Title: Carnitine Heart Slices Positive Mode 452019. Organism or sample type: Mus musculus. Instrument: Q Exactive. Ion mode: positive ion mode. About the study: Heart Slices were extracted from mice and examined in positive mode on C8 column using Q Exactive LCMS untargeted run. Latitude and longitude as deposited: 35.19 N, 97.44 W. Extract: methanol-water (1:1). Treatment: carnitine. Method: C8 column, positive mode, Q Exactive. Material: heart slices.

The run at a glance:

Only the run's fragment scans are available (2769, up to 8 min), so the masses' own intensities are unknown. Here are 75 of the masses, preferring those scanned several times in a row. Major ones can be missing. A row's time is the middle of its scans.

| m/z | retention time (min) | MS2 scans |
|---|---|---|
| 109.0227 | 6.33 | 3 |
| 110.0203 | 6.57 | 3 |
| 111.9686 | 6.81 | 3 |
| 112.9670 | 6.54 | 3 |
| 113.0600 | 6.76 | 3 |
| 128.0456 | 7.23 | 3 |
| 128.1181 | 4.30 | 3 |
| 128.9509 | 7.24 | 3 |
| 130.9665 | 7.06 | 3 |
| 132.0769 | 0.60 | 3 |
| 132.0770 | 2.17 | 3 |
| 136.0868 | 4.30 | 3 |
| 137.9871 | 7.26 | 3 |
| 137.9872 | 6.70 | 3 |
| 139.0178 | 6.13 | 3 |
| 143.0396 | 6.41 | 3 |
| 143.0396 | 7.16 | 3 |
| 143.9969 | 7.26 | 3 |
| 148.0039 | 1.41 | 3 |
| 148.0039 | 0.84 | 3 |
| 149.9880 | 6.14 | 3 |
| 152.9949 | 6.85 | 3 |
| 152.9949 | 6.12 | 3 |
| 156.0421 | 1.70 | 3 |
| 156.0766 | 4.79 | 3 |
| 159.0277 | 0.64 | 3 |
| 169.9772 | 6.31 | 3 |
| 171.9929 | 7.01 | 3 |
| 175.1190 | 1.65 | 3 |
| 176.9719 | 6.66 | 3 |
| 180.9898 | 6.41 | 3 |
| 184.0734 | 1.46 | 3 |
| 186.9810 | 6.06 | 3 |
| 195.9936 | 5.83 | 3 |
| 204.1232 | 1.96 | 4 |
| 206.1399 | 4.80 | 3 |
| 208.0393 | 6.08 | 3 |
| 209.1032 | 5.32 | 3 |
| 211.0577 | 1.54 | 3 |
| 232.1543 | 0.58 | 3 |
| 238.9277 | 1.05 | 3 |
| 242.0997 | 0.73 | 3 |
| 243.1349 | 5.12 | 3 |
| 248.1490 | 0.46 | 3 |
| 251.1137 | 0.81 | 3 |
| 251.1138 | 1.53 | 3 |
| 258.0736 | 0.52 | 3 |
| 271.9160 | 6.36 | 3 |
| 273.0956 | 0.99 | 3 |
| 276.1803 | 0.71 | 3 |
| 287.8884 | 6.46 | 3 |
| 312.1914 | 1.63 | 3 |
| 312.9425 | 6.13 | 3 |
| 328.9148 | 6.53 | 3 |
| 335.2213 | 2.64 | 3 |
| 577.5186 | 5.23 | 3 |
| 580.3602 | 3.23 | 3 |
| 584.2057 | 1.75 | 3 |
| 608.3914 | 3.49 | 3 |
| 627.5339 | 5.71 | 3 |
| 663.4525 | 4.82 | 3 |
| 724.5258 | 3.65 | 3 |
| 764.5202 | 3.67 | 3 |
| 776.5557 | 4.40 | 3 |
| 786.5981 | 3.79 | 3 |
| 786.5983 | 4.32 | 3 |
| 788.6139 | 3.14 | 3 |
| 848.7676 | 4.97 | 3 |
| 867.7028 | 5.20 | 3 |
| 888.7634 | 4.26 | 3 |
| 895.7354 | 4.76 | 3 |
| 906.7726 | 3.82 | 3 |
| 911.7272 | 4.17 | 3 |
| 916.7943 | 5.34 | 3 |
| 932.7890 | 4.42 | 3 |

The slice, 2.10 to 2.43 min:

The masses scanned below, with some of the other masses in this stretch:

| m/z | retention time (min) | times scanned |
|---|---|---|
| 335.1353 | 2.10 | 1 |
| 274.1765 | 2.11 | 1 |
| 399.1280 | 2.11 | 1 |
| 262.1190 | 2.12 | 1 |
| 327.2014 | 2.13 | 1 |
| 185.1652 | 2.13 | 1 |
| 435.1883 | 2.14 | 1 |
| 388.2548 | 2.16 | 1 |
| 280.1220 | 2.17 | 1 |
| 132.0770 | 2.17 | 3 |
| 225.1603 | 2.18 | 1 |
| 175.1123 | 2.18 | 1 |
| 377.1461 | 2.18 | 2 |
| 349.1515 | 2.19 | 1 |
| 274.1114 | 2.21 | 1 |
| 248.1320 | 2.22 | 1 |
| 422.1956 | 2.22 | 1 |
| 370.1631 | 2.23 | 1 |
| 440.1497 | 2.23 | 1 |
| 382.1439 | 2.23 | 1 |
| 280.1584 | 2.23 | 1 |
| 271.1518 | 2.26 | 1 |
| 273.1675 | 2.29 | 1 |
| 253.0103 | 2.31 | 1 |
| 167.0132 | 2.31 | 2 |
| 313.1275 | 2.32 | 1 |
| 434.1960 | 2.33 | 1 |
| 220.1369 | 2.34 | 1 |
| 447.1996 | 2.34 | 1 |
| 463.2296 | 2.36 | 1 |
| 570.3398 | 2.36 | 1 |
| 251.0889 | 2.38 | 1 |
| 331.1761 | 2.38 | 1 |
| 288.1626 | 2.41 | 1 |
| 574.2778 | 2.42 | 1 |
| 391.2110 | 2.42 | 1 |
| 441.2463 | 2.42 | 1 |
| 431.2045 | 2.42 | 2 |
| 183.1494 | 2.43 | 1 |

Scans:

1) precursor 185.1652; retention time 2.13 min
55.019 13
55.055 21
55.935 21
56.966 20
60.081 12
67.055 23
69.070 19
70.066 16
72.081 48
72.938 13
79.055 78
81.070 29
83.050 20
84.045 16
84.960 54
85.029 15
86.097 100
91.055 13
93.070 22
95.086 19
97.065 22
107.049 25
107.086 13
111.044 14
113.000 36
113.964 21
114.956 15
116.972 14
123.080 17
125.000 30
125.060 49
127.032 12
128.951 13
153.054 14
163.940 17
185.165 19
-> Low-mass fragments fit 97.065 C6H9O+, 95.086 C7H11+, 86.097 C5H12N+, 84.045 C4H6NO+, 83.050 C5H7O+, 81.070 C6H9+, 72.081 C4H10N+, 70.066 C4H8N+, 69.070 C5H9+, 67.055 C5H7+, 60.081 C3H10N+, 55.055 C4H7+, 55.019 C3H3O+. No formula scored well. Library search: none.

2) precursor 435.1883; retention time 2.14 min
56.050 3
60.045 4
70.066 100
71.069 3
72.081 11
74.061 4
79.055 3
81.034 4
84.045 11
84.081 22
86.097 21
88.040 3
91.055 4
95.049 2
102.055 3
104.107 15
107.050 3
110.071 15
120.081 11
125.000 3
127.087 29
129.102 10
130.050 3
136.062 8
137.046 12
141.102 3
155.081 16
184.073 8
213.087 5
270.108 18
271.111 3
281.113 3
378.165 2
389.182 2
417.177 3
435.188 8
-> Low-mass fragments fit 120.081 C8H10N+, 110.071 C5H8N3+, 104.107 C5H14NO+, 86.097 C5H12N+, 84.081 C5H10N+, 84.045 C4H6NO+, 72.081 C4H10N+, 70.066 C4H8N+. Ranked ion formulas (unconfirmed): C20H27N4O7+ 0.13. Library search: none.

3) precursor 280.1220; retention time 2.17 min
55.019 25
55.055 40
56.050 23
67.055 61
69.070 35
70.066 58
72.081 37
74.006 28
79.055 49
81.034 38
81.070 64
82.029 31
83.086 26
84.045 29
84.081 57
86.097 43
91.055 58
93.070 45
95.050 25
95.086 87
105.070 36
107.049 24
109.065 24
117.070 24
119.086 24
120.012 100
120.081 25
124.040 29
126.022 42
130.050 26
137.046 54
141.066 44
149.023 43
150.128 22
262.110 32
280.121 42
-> Low-mass fragments fit 150.128 C10H16N+, 137.046 C5H5N4O+, 130.050 C5H8NO3+, 120.081 C8H10N+, 119.086 C9H11+, 117.070 C9H9+, 109.065 C7H9O+, 107.049 C7H7O+, 105.070 C8H9+, 95.086 C7H11+, 95.050 C6H7O+, 93.070 C7H9+, 91.055 C7H7+, 86.097 C5H12N+, 84.081 C5H10N+, 84.045 C4H6NO+, 83.086 C6H11+, 82.029 C4H4NO+, 81.070 C6H9+, 81.034 C5H5O+, 79.055 C6H7+, 72.081 C4H10N+, 70.066 C4H8N+, 69.070 C5H9+, 67.055 C5H7+, 56.050 C3H6N+, 55.055 C4H7+, 55.019 C3H3O+. No formula scored well. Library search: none.

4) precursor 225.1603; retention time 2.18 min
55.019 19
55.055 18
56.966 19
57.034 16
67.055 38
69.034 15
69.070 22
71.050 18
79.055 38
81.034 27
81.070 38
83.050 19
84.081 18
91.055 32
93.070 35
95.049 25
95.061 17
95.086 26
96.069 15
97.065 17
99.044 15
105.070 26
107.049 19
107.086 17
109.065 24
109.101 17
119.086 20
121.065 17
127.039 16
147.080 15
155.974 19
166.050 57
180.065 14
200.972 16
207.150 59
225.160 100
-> Tentative composition C12H21N2O2+. This spectrum alone may not be enough to confirm it. Confidence 0.62.
Annotated peaks: 55.019 C3H3O+ (C9H18N2O lost); 55.055 C4H7+ (C8H14N2O2 lost); 57.034 C3H5O+ (C9H16N2O lost); 67.055 C5H7+ (C7H14N2O2 lost); 69.034 C4H5O+ (C8H16N2O lost); 69.070 C5H9+ (C7H12N2O2 lost); 71.050 C4H7O+ (C8H14N2O lost); 79.055 C6H7+ (C6H14N2O2 lost); 81.034 C5H5O+ (C7H16N2O lost); 81.070 C6H9+ (C6H12N2O2 lost); 83.050 C5H7O+ (C7H14N2O lost); 84.081 C5H10N+ (C7H11NO2 lost); 91.055 C7H7+ (C5H14N2O2 lost); 93.070 C7H9+ (C5H12N2O2 lost); 95.049 C6H7O+ (C6H14N2O lost); 95.061 C5H7N2+ (C7H14O2 lost); 95.086 C7H11+ (C5H10N2O2 lost); 97.065 C6H9O+ (C6H12N2O lost); 99.044 C5H7O2+ (C7H14N2 lost); 105.070 C8H9+ (C4H12N2O2 lost); 107.049 C7H7O+ (C5H14N2O lost); 107.086 C8H11+ (C4H10N2O2 lost); 109.065 C7H9O+ (C5H12N2O lost); 109.101 C8H13+ (C4H8N2O2 lost); 119.086 C9H11+ (C3H10N2O2 lost); 121.065 C8H9O+ (C4H12N2O lost); 147.080 C10H11O+; 207.150 C12H19N2O+ (H2O lost); 225.160 precursor
Ranked candidates for C12H20N2O2 [M+H]+: 8-(1-methylimidazol-2-yl)octanoic acid, Cn1ccnc1CCCCCCCC(=O)O 18%; something else 82%

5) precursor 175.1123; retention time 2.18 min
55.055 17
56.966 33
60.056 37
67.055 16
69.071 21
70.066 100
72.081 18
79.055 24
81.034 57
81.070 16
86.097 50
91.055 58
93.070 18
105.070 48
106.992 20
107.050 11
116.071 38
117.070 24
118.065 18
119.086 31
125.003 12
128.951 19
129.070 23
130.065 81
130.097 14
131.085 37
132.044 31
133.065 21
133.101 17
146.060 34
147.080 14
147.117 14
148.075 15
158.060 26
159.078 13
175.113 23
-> Losses from the precursor: C3H6 to 133.065, C2H6O to 129.070, C5H8 to 107.050. Low-mass fragments fit 147.117 C11H15+, 133.101 C10H13+, 131.085 C10H11+, 130.065 C9H8N+, 129.070 C10H9+, 119.086 C9H11+, 118.065 C8H8N+, 117.070 C9H9+, 107.050 C7H7O+, 105.070 C8H9+, 93.070 C7H9+, 91.055 C7H7+, 81.070 C6H9+, 81.034 C5H5O+, 79.055 C6H7+, 69.071 C5H9+, 67.055 C5H7+, 55.055 C4H7+. No formula scored well. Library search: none.

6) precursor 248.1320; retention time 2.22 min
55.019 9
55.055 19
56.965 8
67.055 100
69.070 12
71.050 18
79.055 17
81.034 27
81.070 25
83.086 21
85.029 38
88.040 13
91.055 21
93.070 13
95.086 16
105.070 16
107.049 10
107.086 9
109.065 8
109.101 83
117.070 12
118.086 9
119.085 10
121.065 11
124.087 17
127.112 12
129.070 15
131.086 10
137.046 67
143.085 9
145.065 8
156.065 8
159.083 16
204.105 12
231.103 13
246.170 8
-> Low-mass fragments fit 127.112 C8H15O+, 118.086 C5H12NO2+, 109.101 C8H13+, 95.086 C7H11+, 88.040 C3H6NO2+, 85.029 C4H5O2+, 83.086 C6H11+, 81.070 C6H9+, 71.050 C4H7O+, 69.070 C5H9+, 67.055 C5H7+, 55.055 C4H7+, 55.019 C3H3O+. No formula scored well. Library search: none.

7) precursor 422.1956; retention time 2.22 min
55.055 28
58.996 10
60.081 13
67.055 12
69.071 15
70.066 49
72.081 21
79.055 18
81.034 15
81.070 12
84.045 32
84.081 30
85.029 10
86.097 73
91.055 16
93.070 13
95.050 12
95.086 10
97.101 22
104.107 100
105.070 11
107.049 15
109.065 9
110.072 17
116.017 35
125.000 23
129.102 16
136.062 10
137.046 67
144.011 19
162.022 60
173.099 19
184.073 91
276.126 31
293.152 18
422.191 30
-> Low-mass fragments fit 129.102 C6H13N2O+, 110.072 C5H8N3+, 109.065 C7H9O+, 107.049 C7H7O+, 105.070 C8H9+, 104.107 C5H14NO+, 97.101 C7H13+, 95.086 C7H11+, 95.050 C6H7O+, 93.070 C7H9+, 91.055 C7H7+, 86.097 C5H12N+, 85.029 C4H5O2+, 84.081 C5H10N+, 84.045 C4H6NO+, 81.070 C6H9+, 81.034 C5H5O+, 79.055 C6H7+, 72.081 C4H10N+, 70.066 C4H8N+, 69.071 C5H9+, 67.055 C5H7+, 60.081 C3H10N+, 55.055 C4H7+. No formula scored well. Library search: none.

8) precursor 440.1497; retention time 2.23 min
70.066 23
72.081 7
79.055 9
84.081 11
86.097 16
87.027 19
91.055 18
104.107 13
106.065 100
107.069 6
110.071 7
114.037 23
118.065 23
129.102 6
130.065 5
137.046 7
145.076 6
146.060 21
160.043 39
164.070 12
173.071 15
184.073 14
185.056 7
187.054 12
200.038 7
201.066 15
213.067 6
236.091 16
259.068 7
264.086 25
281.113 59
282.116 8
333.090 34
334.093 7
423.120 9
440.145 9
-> Likely formula C19H25N3O7S ([M+H]+, ion C19H26N3O7S+). Confidence 0.75.
Annotated peaks: 70.066 C4H8N+; 72.081 C4H10N+; 79.055 C6H7+; 84.081 C5H10N+; 86.097 C5H12N+; 87.027 C4H7S+; 91.055 C7H7+; 104.107 C5H14NO+; 106.065 C7H8N+; 110.071 C5H8N3+; 114.037 C5H8NS+; 118.065 C8H8N+; 129.102 C6H13N2O+; 130.065 C9H8N+; 137.046 C4H9O5+; 145.076 C9H9N2+; 146.060 C9H8NO+; 160.043 C6H10NO2S+; 164.070 C9H10NO2+; 173.071 C10H9N2O+; 185.056 C7H9N2O4+; 187.054 C7H11N2O2S+; 200.038 C8H10NO3S+; 201.066 C11H9N2O2+; 213.067 C12H9N2O2+; 236.091 C12H14NO4+; 264.086 C13H14NO5+ (C6H12N2O2S lost); 281.113 C13H17N2O5+ (C6H9NO2S lost); 333.090 C16H17N2O4S+ (C3H9NO3 lost); 440.145 precursor

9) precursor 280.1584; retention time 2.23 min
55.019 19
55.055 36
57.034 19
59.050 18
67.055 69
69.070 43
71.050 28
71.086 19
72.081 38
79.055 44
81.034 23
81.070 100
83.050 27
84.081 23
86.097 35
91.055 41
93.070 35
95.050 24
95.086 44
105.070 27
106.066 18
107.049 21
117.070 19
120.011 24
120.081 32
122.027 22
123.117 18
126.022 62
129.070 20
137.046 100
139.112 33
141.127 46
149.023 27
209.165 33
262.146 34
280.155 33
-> Low-mass fragments fit 129.070 C10H9+, 123.117 C9H15+, 120.081 C8H10N+, 117.070 C9H9+, 106.066 C7H8N+, 105.070 C8H9+, 95.086 C7H11+, 93.070 C7H9+, 91.055 C7H7+, 86.097 C5H12N+, 84.081 C5H10N+, 81.070 C6H9+, 79.055 C6H7+, 72.081 C4H10N+, 71.086 C5H11+, 71.050 C4H7O+, 69.070 C5H9+, 67.055 C5H7+, 59.050 C3H7O+, 57.034 C3H5O+, 55.055 C4H7+, 55.019 C3H3O+. No formula scored well. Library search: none.

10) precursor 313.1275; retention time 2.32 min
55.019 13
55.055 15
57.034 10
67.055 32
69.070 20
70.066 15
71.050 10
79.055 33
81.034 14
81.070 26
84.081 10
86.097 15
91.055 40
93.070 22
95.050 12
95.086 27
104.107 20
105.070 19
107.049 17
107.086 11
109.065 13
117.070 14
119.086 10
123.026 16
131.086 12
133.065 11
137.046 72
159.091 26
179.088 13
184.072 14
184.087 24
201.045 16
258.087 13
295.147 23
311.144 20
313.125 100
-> Losses from the precursor: C5H7NO3 to 184.087, C6H12O6 to 133.065. Low-mass fragments fit 159.091 C10H11N2+, 131.086 C10H11+, 119.086 C9H11+, 117.070 C9H9+, 109.065 C7H9O+, 107.086 C8H11+, 107.049 C7H7O+, 105.070 C8H9+, 104.107 C5H14NO+, 95.086 C7H11+, 95.050 C6H7O+, 93.070 C7H9+, 91.055 C7H7+, 86.097 C5H12N+, 84.081 C5H10N+, 81.070 C6H9+, 81.034 C5H5O+, 79.055 C6H7+, 71.050 C4H7O+, 70.066 C4H8N+, 69.070 C5H9+, 67.055 C5H7+, 57.034 C3H5O+, 55.055 C4H7+, 55.019 C3H3O+. No formula scored well. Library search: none.

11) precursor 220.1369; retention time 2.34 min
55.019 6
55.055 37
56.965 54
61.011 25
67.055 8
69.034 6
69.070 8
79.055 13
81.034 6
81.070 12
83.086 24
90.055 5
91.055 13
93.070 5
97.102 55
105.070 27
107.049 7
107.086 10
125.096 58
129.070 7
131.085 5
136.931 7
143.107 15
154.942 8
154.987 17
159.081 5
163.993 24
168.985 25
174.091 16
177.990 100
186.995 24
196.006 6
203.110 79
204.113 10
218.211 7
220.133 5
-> Tentative composition C10H22NO2S+. This spectrum alone may not be enough to confirm it. Confidence 0.75.
Annotated peaks: 55.019 C3H3O+; 55.055 C4H7+ (C6H15NO2S lost); 61.011 C2H5S+ (C8H17NO2 lost); 67.055 C5H7+; 69.034 C4H5O+; 69.070 C5H9+ (C5H13NO2S lost); 79.055 C6H7+; 81.034 C5H5O+; 81.070 C6H9+; 83.086 C6H11+ (C4H11NO2S lost); 90.055 C3H8NO2+ (C7H14S lost); 91.055 C7H7+; 93.070 C7H9+; 97.102 C7H13+ (C3H9NO2S lost); 105.070 C8H9+; 107.049 C7H7O+; 107.086 C8H11+; 125.096 C8H13O+; 143.107 C8H15O2+ (C2H7NS lost); 203.110 C10H19O2S+ (NH3 lost)

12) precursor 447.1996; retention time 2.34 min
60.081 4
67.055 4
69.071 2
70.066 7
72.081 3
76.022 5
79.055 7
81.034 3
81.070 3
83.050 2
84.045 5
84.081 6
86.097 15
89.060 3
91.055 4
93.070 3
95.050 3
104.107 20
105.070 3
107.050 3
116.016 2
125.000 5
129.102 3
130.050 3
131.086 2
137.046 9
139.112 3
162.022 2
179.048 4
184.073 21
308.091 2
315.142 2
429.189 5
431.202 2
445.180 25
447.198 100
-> Losses from the precursor: H2O to 429.189. Low-mass fragments fit 131.086 C10H11+, 130.050 C5H8NO3+, 129.102 C6H13N2O+, 107.050 C7H7O+, 105.070 C8H9+, 104.107 C5H14NO+, 95.050 C6H7O+, 93.070 C7H9+, 91.055 C7H7+, 89.060 C4H9O2+, 86.097 C5H12N+, 84.081 C5H10N+, 84.045 C4H6NO+, 83.050 C5H7O+, 81.070 C6H9+, 81.034 C5H5O+, 79.055 C6H7+, 72.081 C4H10N+, 70.066 C4H8N+, 69.071 C5H9+, 67.055 C5H7+, 60.081 C3H10N+. No formula scored well. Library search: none.

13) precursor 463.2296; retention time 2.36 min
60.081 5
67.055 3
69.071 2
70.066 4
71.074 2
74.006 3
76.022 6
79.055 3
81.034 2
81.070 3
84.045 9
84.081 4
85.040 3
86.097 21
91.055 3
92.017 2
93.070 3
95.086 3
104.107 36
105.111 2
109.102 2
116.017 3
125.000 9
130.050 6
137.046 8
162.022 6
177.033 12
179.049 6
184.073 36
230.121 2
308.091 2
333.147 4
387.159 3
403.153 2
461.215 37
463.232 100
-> Low-mass fragments fit 130.050 C5H8NO3+, 109.102 C8H13+, 104.107 C5H14NO+, 95.086 C7H11+, 93.070 C7H9+, 91.055 C7H7+, 86.097 C5H12N+, 85.040 C3H5N2O+, 84.081 C5H10N+, 84.045 C4H6NO+, 81.070 C6H9+, 81.034 C5H5O+, 79.055 C6H7+, 70.066 C4H8N+, 69.071 C5H9+, 67.055 C5H7+, 60.081 C3H10N+. Ranked ion formulas (unconfirmed): C21H31N6O6+ 0.11. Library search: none.

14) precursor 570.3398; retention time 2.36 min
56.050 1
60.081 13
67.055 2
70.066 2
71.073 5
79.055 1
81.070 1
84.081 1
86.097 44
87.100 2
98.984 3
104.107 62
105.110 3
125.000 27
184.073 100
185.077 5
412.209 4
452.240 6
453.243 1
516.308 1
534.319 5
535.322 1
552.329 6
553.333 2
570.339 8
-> Tentatively the lipid LPC 18:1;O3 (C26H52NO10P, [M+H]+). This scan alone may not settle the call. Confidence 0.88.
Annotated peaks: 60.081 C3H10N+; 86.097 C5H12N+; 104.107 C5H14NO+; 125.000 C2H6O4P+; 184.073 C5H15NO4P+; 412.209 C17H35NO8P+ (C9H18O2 lost); 452.240 C20H39NO8P+ (C6H14O2 lost); 534.319 C26H49NO8P+ (2 H2O lost); 552.329 C26H51NO9P+ (H2O lost); 570.339 precursor

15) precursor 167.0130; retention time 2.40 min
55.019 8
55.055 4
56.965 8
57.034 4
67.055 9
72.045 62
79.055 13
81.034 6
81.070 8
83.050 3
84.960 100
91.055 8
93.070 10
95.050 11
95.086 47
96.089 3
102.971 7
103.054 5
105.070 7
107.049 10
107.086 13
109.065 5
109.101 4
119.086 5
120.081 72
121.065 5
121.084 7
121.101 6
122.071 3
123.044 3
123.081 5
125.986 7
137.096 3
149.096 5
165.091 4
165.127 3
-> Low-mass fragments fit 72.045 C3H6NO+, 55.019 C3H3O+. No formula scored well. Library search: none.

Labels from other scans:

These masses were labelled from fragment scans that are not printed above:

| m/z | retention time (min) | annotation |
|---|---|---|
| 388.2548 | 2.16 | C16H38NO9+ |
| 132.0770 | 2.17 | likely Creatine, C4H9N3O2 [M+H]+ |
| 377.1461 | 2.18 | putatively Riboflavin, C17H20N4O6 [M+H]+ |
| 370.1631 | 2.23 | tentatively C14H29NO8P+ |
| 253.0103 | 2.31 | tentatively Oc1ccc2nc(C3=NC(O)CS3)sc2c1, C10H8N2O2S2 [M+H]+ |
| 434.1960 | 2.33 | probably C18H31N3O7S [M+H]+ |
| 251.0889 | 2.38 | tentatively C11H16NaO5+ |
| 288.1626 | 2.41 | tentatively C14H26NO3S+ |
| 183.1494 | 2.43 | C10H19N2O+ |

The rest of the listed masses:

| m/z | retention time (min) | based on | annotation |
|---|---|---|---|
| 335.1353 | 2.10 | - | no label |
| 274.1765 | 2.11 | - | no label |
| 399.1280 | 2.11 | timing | probably [M+Na]+ of the molecule that gives 377.1461 (putatively Riboflavin) |
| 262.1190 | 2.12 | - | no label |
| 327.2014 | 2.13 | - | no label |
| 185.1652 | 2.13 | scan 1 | no label |
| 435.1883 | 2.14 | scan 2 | no label |
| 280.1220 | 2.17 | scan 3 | no label |
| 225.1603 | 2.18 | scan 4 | tentatively C12H21N2O2+ |
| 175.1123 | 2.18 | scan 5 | no label |
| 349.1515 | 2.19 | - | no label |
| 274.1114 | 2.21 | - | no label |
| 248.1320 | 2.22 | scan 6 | no label |
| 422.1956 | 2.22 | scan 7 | no label |
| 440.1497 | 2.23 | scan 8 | probably C19H25N3O7S [M+H]+ |
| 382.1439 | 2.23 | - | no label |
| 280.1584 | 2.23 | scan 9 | no label |
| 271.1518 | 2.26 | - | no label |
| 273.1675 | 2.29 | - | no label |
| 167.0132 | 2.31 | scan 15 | no label |
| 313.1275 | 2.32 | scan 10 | no label |
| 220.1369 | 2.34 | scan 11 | tentatively C10H22NO2S+ |
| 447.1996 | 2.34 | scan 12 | no label |
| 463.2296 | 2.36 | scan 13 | no label |
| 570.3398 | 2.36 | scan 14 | tentatively LPC 18:1;O3, C26H52NO10P [M+H]+ |
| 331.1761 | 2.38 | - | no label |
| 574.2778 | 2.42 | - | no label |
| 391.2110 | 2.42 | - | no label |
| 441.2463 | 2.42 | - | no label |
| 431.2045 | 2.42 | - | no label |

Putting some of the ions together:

- At 2.18 min, 2 masses probably come from one molecule, putatively Riboflavin (C17H20N4O6): 377.1461 [M+H]+ and 399.1280 [M+Na]+.